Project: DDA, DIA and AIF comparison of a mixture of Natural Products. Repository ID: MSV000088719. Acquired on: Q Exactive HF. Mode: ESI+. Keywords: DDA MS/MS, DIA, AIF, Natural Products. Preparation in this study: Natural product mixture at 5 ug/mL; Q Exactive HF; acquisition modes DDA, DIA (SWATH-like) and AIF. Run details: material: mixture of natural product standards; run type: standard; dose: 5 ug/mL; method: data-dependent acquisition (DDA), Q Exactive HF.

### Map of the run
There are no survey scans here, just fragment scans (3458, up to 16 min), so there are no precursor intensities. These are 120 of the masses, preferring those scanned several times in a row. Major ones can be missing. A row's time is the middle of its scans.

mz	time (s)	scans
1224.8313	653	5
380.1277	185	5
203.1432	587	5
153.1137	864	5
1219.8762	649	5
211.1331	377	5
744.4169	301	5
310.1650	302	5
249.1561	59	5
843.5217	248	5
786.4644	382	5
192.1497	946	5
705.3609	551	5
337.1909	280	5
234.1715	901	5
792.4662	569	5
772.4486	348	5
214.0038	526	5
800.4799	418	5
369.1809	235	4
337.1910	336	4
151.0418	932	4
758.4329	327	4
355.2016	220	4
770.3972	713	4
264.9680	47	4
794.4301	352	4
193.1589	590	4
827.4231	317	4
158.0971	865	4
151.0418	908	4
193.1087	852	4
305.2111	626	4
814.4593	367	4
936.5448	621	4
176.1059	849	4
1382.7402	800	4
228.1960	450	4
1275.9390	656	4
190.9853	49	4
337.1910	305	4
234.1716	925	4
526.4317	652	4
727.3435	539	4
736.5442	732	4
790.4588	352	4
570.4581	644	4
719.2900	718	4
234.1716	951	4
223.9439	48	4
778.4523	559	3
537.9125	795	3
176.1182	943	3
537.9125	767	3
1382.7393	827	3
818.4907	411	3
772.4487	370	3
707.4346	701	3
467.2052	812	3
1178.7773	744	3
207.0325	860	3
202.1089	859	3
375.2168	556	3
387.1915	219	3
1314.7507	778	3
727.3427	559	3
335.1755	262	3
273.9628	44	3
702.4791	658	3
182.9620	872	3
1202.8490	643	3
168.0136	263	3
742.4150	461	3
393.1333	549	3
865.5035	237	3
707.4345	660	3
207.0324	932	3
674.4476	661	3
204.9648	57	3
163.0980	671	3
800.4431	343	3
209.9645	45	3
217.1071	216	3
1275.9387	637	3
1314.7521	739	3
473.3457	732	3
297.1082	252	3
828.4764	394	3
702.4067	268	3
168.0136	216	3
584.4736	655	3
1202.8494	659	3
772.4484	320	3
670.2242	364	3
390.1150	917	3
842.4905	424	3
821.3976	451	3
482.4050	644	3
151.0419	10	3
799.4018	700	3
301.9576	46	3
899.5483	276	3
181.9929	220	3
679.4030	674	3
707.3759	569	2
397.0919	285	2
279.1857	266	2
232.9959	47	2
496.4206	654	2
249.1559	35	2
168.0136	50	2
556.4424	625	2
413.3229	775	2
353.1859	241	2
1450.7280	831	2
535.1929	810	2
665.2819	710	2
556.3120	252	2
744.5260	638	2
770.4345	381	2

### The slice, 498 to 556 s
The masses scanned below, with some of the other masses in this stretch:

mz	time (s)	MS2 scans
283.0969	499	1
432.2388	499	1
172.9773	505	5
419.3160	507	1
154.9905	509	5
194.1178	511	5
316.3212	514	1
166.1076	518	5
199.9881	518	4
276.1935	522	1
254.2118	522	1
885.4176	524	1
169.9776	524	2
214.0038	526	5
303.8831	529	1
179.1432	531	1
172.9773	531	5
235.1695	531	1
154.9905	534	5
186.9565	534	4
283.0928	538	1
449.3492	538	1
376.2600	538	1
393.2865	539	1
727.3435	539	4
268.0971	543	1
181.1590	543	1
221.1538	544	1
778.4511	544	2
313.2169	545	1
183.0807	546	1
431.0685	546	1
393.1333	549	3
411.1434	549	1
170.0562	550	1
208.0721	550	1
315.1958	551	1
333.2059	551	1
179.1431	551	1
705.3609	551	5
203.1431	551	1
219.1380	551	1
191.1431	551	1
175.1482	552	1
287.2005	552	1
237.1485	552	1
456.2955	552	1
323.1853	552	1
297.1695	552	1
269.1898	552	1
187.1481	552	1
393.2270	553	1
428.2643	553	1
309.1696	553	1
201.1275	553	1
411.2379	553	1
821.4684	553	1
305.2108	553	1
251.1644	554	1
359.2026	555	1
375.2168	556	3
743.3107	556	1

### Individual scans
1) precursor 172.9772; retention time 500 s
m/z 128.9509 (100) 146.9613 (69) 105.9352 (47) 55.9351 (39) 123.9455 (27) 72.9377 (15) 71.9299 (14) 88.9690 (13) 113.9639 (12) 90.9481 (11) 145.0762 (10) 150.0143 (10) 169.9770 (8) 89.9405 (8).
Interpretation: Likely inorganic or metal-containing ion.

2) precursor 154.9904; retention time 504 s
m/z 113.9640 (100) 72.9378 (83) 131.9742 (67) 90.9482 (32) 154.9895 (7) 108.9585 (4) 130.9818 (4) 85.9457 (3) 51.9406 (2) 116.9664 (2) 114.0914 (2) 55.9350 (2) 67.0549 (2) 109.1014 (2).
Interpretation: Likely inorganic or metal-containing ion.

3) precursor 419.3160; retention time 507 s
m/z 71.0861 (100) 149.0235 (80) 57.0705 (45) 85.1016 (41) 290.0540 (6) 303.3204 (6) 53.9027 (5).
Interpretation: Peaks explained: 149.0235 C8H5O3+, 71.0861 C5H11+, 57.0705 C4H9+. Likely formula C26H42O4 ([M+H]+, ion C26H43O4+). Likely class: Benzene and substituted derivatives.

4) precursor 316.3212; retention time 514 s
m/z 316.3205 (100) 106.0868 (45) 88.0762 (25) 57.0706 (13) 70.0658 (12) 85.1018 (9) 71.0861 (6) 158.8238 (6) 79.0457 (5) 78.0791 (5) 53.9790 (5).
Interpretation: The ion is C19H42NO2+.

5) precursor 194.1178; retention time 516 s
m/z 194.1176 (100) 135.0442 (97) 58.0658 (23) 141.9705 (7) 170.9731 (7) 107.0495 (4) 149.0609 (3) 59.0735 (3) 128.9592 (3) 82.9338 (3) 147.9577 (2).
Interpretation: Mass differences fit C3H9N to 135.0442. Peaks explained: 135.0442 C8H7O2+, 58.0658 C3H8N+. Tentatively (4-carboxyphenyl)methyl-trimethylazanium, C[N+](C)(C)Cc1ccc(C(=O)O)cc1 (C11H16NO2, [M]+).
Structure candidates for C11H16NO2 [M]+, most likely first:
(4-carboxyphenyl)methyl-trimethylazanium, C[N+](C)(C)Cc1ccc(C(=O)O)cc1 (57%)
(3-carboxyphenyl)methyl-trimethylazanium, C[N+](C)(C)Cc1cccc(C(=O)O)c1 (6%)
something else (37%)

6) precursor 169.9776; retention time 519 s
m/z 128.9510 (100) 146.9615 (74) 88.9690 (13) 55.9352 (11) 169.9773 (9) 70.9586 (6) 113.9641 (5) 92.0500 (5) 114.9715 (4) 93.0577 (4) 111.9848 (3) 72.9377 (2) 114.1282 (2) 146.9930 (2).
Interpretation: Likely inorganic or metal-containing ion.

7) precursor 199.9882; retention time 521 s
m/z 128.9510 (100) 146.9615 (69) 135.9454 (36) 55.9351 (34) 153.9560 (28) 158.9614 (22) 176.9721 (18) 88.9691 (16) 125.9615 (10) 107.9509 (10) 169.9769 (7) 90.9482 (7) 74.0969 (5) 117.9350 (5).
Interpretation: Likely inorganic or metal-containing ion.

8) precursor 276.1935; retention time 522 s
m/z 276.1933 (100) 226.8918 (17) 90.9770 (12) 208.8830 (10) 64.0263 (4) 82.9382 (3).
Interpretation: The ion is C15H27NNaO2+. Another ion of the same compound would help confirm this.

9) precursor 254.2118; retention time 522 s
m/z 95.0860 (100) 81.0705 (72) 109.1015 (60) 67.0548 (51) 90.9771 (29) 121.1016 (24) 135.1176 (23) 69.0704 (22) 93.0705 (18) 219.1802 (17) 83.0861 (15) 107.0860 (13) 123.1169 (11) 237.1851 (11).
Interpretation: Fragments: 95.0860 C7H11+, 81.0705 C6H9+. The ion is C15H28NO2+.

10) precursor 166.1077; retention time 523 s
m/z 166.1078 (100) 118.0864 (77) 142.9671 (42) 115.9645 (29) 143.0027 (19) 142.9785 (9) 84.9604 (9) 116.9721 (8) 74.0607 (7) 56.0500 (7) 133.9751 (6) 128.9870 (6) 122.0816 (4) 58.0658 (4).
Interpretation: Assigned product ions: 122.0816 C4H12NO3+, 118.0864 C5H12NO2+, 74.0607 C3H8NO+, 56.0500 C3H6N+. The ion is C6H16NO4+.

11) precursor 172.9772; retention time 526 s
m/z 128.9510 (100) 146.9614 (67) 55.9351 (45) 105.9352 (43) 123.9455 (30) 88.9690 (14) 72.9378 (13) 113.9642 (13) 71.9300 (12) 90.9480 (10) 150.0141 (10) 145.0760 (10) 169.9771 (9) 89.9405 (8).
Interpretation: Likely inorganic or metal-containing ion.

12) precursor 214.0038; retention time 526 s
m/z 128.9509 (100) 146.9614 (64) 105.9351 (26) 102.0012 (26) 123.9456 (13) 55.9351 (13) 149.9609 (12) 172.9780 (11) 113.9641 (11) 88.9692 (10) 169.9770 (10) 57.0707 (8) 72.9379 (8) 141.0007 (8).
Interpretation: Likely inorganic or metal-containing ion.

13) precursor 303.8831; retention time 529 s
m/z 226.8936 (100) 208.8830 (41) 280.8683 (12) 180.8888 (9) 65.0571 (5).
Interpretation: Likely inorganic or metal-containing ion.

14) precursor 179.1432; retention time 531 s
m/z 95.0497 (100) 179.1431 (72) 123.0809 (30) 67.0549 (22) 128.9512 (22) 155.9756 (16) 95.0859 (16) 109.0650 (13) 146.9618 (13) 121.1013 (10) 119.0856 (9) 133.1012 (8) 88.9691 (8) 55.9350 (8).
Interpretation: Assigned ions: 123.0809 C8H11O+, 121.1013 C9H13+, 109.0650 C7H9O+, 95.0859 C7H11+, 95.0497 C6H7O+, 67.0549 C5H7+. The ion is C12H19O+.

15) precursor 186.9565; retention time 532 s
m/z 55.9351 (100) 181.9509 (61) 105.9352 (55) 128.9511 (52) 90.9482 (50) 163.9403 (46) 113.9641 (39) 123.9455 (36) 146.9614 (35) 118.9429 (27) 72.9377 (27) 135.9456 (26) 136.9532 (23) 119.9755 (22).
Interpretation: Likely inorganic or metal-containing ion.

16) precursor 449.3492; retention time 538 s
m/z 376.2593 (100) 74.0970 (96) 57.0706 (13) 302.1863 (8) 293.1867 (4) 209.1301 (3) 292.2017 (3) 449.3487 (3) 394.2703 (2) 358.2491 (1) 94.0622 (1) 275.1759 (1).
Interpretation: Formula candidates: C25H45N4O3+, score 0.66. Top candidate: [M+H]+ of C25H44N4O3. Under C25H45N4O3+: peaks explained: 376.2593 C21H34N3O3+, 293.1867 C16H25N2O3+, 74.0970 C4H12N+, 57.0706 C4H9+.

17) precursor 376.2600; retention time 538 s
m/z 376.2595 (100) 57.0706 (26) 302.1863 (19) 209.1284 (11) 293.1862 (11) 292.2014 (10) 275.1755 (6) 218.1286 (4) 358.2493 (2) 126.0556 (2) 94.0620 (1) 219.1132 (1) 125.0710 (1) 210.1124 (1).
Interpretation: Assigned ions: 302.1863 C17H24N3O2+, 293.1862 C16H25N2O3+, 275.1755 C16H23N2O2+, 218.1286 C12H16N3O+, 209.1284 C11H17N2O2+, 57.0706 C4H9+. [M+H]+ of C21H33N3O3, probably CC(C)(C)C(=O)Nc1cc(NC(=O)C(C)(C)C)cc(NC(=O)C(C)(C)C)c1. Likely class: Benzene and substituted derivatives.
Structure candidates for C21H33N3O3 [M+H]+, most likely first:
CC(C)(C)C(=O)Nc1cc(NC(=O)C(C)(C)C)cc(NC(=O)C(C)(C)C)c1 (75%)
something else (25%)

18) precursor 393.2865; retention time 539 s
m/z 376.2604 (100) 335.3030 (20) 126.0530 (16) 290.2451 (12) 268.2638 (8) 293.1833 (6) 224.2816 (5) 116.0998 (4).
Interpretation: Appears at about the same time as scan 17, and the two masses fit one molecule, C21H33N3O3, as [M+H]+ there and [M+NH4]+ here. That would make the ion C21H37N4O3+.
Structure candidates for C21H33N3O3 [M+NH4]+, most likely first:
CC(C)(C)C(=O)Nc1cc(NC(=O)C(C)(C)C)cc(NC(=O)C(C)(C)C)c1 (19%)
1-N,3-N,5-N-tributylbenzene-1,3,5-tricarboxamide, CCCCNC(=O)c1cc(C(=O)NCCCC)cc(C(=O)NCCCC)c1 (4%)
something else (77%)

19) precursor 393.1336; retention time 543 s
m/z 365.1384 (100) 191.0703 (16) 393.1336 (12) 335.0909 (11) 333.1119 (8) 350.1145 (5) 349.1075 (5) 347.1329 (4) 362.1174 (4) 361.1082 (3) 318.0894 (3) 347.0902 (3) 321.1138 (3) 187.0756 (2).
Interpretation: The precursor loses CO (carbon monoxide) to 365.1384, CH4O (methanol) to 361.1082. C23H22O7, seen as [M+H-H2O]+. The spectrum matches Tephrosin, COc1cc2c(cc1OC)C1(O)C(=O)c3ccc4c(c3OC1CO2)C=CC(C)(C)O4 (MSI level 2). Alternative with the same formula: Sarcolobine (COc1cc2c(cc1OC)C1(O)C(=O)c3ccc4c(c3OC1CO2)C1C(O4)C1(C)C). Compound class: Phenylpropanoids and polyketides / Isoflavonoids.

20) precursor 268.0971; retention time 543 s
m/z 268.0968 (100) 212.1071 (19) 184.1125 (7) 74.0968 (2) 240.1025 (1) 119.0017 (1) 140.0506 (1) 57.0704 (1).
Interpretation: The ion is C16H14NO3+. Likely class: Coumarins and derivatives.

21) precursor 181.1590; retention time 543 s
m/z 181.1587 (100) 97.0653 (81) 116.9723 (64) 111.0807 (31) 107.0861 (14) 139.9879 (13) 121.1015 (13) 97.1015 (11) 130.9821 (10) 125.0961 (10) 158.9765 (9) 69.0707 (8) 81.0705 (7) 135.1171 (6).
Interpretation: Assigned ions: 125.0961 C8H13O+, 121.1015 C9H13+, 111.0807 C7H11O+, 107.0861 C8H11+, 97.1015 C7H13+, 97.0653 C6H9O+. The ion is C12H21O+. Likely class: Organooxygen compounds.

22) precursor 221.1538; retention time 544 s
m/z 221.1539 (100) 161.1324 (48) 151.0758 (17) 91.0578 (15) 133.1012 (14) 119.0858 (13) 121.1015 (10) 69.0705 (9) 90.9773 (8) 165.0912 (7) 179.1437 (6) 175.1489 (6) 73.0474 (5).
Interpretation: Peaks explained: 161.1324 C12H17+, 151.0758 C9H11O2+, 133.1012 C10H13+, 119.0858 C9H11+. The ion is C14H21O2+.

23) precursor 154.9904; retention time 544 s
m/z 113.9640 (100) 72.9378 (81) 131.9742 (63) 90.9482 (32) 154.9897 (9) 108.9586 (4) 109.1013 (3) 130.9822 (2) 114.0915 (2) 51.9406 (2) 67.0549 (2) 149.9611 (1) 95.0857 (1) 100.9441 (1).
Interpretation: Likely inorganic or metal-containing ion.

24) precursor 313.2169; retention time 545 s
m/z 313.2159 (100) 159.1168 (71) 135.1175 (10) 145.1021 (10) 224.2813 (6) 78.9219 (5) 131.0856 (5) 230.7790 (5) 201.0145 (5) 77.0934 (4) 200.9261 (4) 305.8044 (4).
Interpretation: Peaks explained: 159.1168 C12H15+, 135.1175 C10H15+. The ion is C21H29O2+.

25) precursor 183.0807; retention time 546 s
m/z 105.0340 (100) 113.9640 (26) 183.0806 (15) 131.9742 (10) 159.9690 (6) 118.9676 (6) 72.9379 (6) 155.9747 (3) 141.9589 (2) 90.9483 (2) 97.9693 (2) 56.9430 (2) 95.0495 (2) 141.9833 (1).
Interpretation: C13H10O, seen as [M+H]+; assigned to Benzophenone, O=C(c1ccccc1)c1ccccc1. Likely class: Benzene and substituted derivatives.
Structure candidates for C13H10O [M+H]+, most likely first:
Benzophenone, O=C(c1ccccc1)c1ccccc1 (94%)
something else (6%)

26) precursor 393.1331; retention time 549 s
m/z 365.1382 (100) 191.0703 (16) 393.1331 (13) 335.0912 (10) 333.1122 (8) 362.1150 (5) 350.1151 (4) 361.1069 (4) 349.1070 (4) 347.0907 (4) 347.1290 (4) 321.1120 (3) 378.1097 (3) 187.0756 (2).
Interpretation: Neutral losses: CO (carbon monoxide) to 365.1382, CH4O (methanol) to 361.1069. Neutral formula C23H22O7 ([M+H-H2O]+); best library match Tephrosin, SMILES COc1cc2c(cc1OC)C1(O)C(=O)c3ccc4c(c3OC1CO2)C=CC(C)(C)O4. Alternative with the same formula: Sarcolobine (COc1cc2c(cc1OC)C1(O)C(=O)c3ccc4c(c3OC1CO2)C1C(O4)C1(C)C). Belongs to Phenylpropanoids and polyketides > Isoflavonoids.

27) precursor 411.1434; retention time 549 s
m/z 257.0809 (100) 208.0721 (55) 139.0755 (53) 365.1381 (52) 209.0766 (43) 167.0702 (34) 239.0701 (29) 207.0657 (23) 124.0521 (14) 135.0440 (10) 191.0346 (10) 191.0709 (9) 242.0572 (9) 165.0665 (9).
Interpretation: Elutes with scan 19, and the two masses fit one molecule, C23H22O7, as [M+H-H2O]+ there and [M+H]+ here. That would make the ion C23H23O7+.
Structure candidates for C23H22O7 [M+H]+, most likely first:
Tephrosin, COc1cc2c(cc1OC)C1(O)C(=O)c3ccc4c(c3OC1CO2)C=CC(C)(C)O4 (28%)
alpha-Toxicarol, COc1cc2c(cc1OC)C1C(=O)c3c(O)cc4c(c3OC1CO2)C=CC(C)(C)O4 (12%)
[IIN-based: Match], C=C(C)C1Cc2c(ccc3c2OC2COc4cc(OC)c(OC)cc4C2(O)C3=O)O1 (9%)
COc1cc2c(cc1OC)C1C(=O)c3ccc4c(c3OC1C(O)O2)C=CC(C)(C)O4 (8%)
Sarcolobine, COc1cc2c(cc1OC)C1(O)C(=O)c3ccc4c(c3OC1CO2)C1C(O4)C1(C)C (7%)
something else (36%)

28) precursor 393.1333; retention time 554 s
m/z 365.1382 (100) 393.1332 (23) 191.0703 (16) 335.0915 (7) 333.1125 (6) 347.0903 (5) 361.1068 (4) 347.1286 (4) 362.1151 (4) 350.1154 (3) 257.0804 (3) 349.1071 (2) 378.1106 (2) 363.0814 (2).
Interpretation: Fragment formulas: 365.1382 C22H21O5+, 335.0915 C20H15O5+, 191.0703 C11H11O3+. Level 2: Tephrosin | C23H22O7 | [M+H-H2O]+ | COc1cc2c(cc1OC)C1(O)C(=O)c3ccc4c(c3OC1CO2)C=CC(C)(C)O4 Could also be Sarcolobine (COc1cc2c(cc1OC)C1(O)C(=O)c3ccc4c(c3OC1CO2)C1C(O4)C1(C)C). Class: Phenylpropanoids and polyketides > Isoflavonoids.

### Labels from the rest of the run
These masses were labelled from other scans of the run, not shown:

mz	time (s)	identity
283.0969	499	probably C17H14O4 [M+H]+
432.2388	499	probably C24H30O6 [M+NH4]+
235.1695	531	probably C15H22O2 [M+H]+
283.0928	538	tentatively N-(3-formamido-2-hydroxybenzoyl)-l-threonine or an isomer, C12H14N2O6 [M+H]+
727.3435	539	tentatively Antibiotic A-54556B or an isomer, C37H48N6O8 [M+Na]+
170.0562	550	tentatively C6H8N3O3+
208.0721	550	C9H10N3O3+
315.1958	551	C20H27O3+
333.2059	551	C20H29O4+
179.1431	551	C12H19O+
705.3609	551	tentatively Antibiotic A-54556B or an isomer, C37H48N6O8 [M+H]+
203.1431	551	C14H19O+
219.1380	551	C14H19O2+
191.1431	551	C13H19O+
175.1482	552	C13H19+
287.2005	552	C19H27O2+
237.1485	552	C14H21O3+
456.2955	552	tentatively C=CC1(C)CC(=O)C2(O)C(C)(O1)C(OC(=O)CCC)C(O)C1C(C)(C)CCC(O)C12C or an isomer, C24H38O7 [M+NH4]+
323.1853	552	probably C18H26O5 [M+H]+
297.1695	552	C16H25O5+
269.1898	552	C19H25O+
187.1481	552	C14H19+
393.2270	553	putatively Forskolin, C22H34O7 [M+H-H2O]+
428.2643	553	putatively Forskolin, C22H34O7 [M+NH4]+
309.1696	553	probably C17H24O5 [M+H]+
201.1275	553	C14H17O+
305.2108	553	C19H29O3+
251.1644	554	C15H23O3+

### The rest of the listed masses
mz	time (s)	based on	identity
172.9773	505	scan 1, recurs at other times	probably an inorganic or metal-containing ion (perhaps background, or a peak's tail)
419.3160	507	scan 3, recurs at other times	probably C26H42O4 [M+H]+ (perhaps background, or a peak's tail)
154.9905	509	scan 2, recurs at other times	probably an inorganic or metal-containing ion (perhaps background, or a peak's tail)
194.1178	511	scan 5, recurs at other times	tentatively (4-carboxyphenyl)methyl-trimethylazanium, C11H16NO2 [M]+, usually a lab contaminant (perhaps background, or a peak's tail)
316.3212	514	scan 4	C19H42NO2+
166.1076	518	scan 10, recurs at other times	probably C6H16NO4+ (perhaps background, or a peak's tail)
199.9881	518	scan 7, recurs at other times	probably an inorganic or metal-containing ion (perhaps background, or a peak's tail)
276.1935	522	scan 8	probably C15H27NNaO2+
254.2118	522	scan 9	C15H28NO2+
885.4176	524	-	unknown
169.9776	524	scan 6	probably an inorganic or metal-containing ion
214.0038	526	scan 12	probably an inorganic or metal-containing ion
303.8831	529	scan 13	probably an inorganic or metal-containing ion
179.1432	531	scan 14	C12H19O+
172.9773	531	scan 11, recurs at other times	probably an inorganic or metal-containing ion (perhaps background, or a peak's tail)
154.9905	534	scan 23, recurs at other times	probably an inorganic or metal-containing ion (perhaps background, or a peak's tail)
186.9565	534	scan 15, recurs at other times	probably an inorganic or metal-containing ion (perhaps background, or a peak's tail)
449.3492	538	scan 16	unknown
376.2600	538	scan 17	likely CC(C)(C)C(=O)Nc1cc(NC(=O)C(C)(C)C)cc(NC(=O)C(C)(C)C)c1, C21H33N3O3 [M+H]+, usually a lab contaminant
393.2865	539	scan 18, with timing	probably [M+NH4]+ of the molecule that gives 376.2600 (C21H33N3O3), usually a lab contaminant
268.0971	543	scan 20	C16H14NO3+
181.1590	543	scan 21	C12H21O+
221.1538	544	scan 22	C14H21O2+
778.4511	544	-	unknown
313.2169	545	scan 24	C21H29O2+
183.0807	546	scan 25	Benzophenone, C13H10O [M+H]+, usually a lab contaminant
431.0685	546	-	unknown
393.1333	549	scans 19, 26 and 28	putatively Tephrosin or an isomer, C23H22O7 [M+H-H2O]+
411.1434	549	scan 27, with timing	probably [M+H]+ of the molecule that gives 393.1333 (putatively Tephrosin or an isomer)
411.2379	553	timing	probably [M+H]+ of the molecule that gives 428.2643 (putatively Forskolin)
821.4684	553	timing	probably [2M+H]+ of the molecule that gives 428.2643 (putatively Forskolin)
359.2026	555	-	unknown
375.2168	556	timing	probably [M+H-2H2O]+ of the molecule that gives 428.2643 (putatively Forskolin)
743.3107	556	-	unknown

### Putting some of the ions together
- At 538 s, 2 masses probably come from one molecule, likely CC(C)(C)C(=O)Nc1cc(NC(=O)C(C)(C)C)cc(NC(=O)C(C)(C)C)c1 (C21H33N3O3), usually a lab contaminant: 376.2600 [M+H]+ and 393.2865 [M+NH4]+.
- At 549 s, 2 masses probably come from one molecule, putatively Tephrosin or an isomer (C23H22O7): 393.1333 [M+H-H2O]+ and 411.1434 [M+H]+.
- At 553 s, 4 masses probably come from one molecule, putatively Forskolin (C22H34O7): 428.2643 [M+NH4]+, 411.2379 [M+H]+, 375.2168 [M+H-2H2O]+ and 821.4684 [2M+H]+.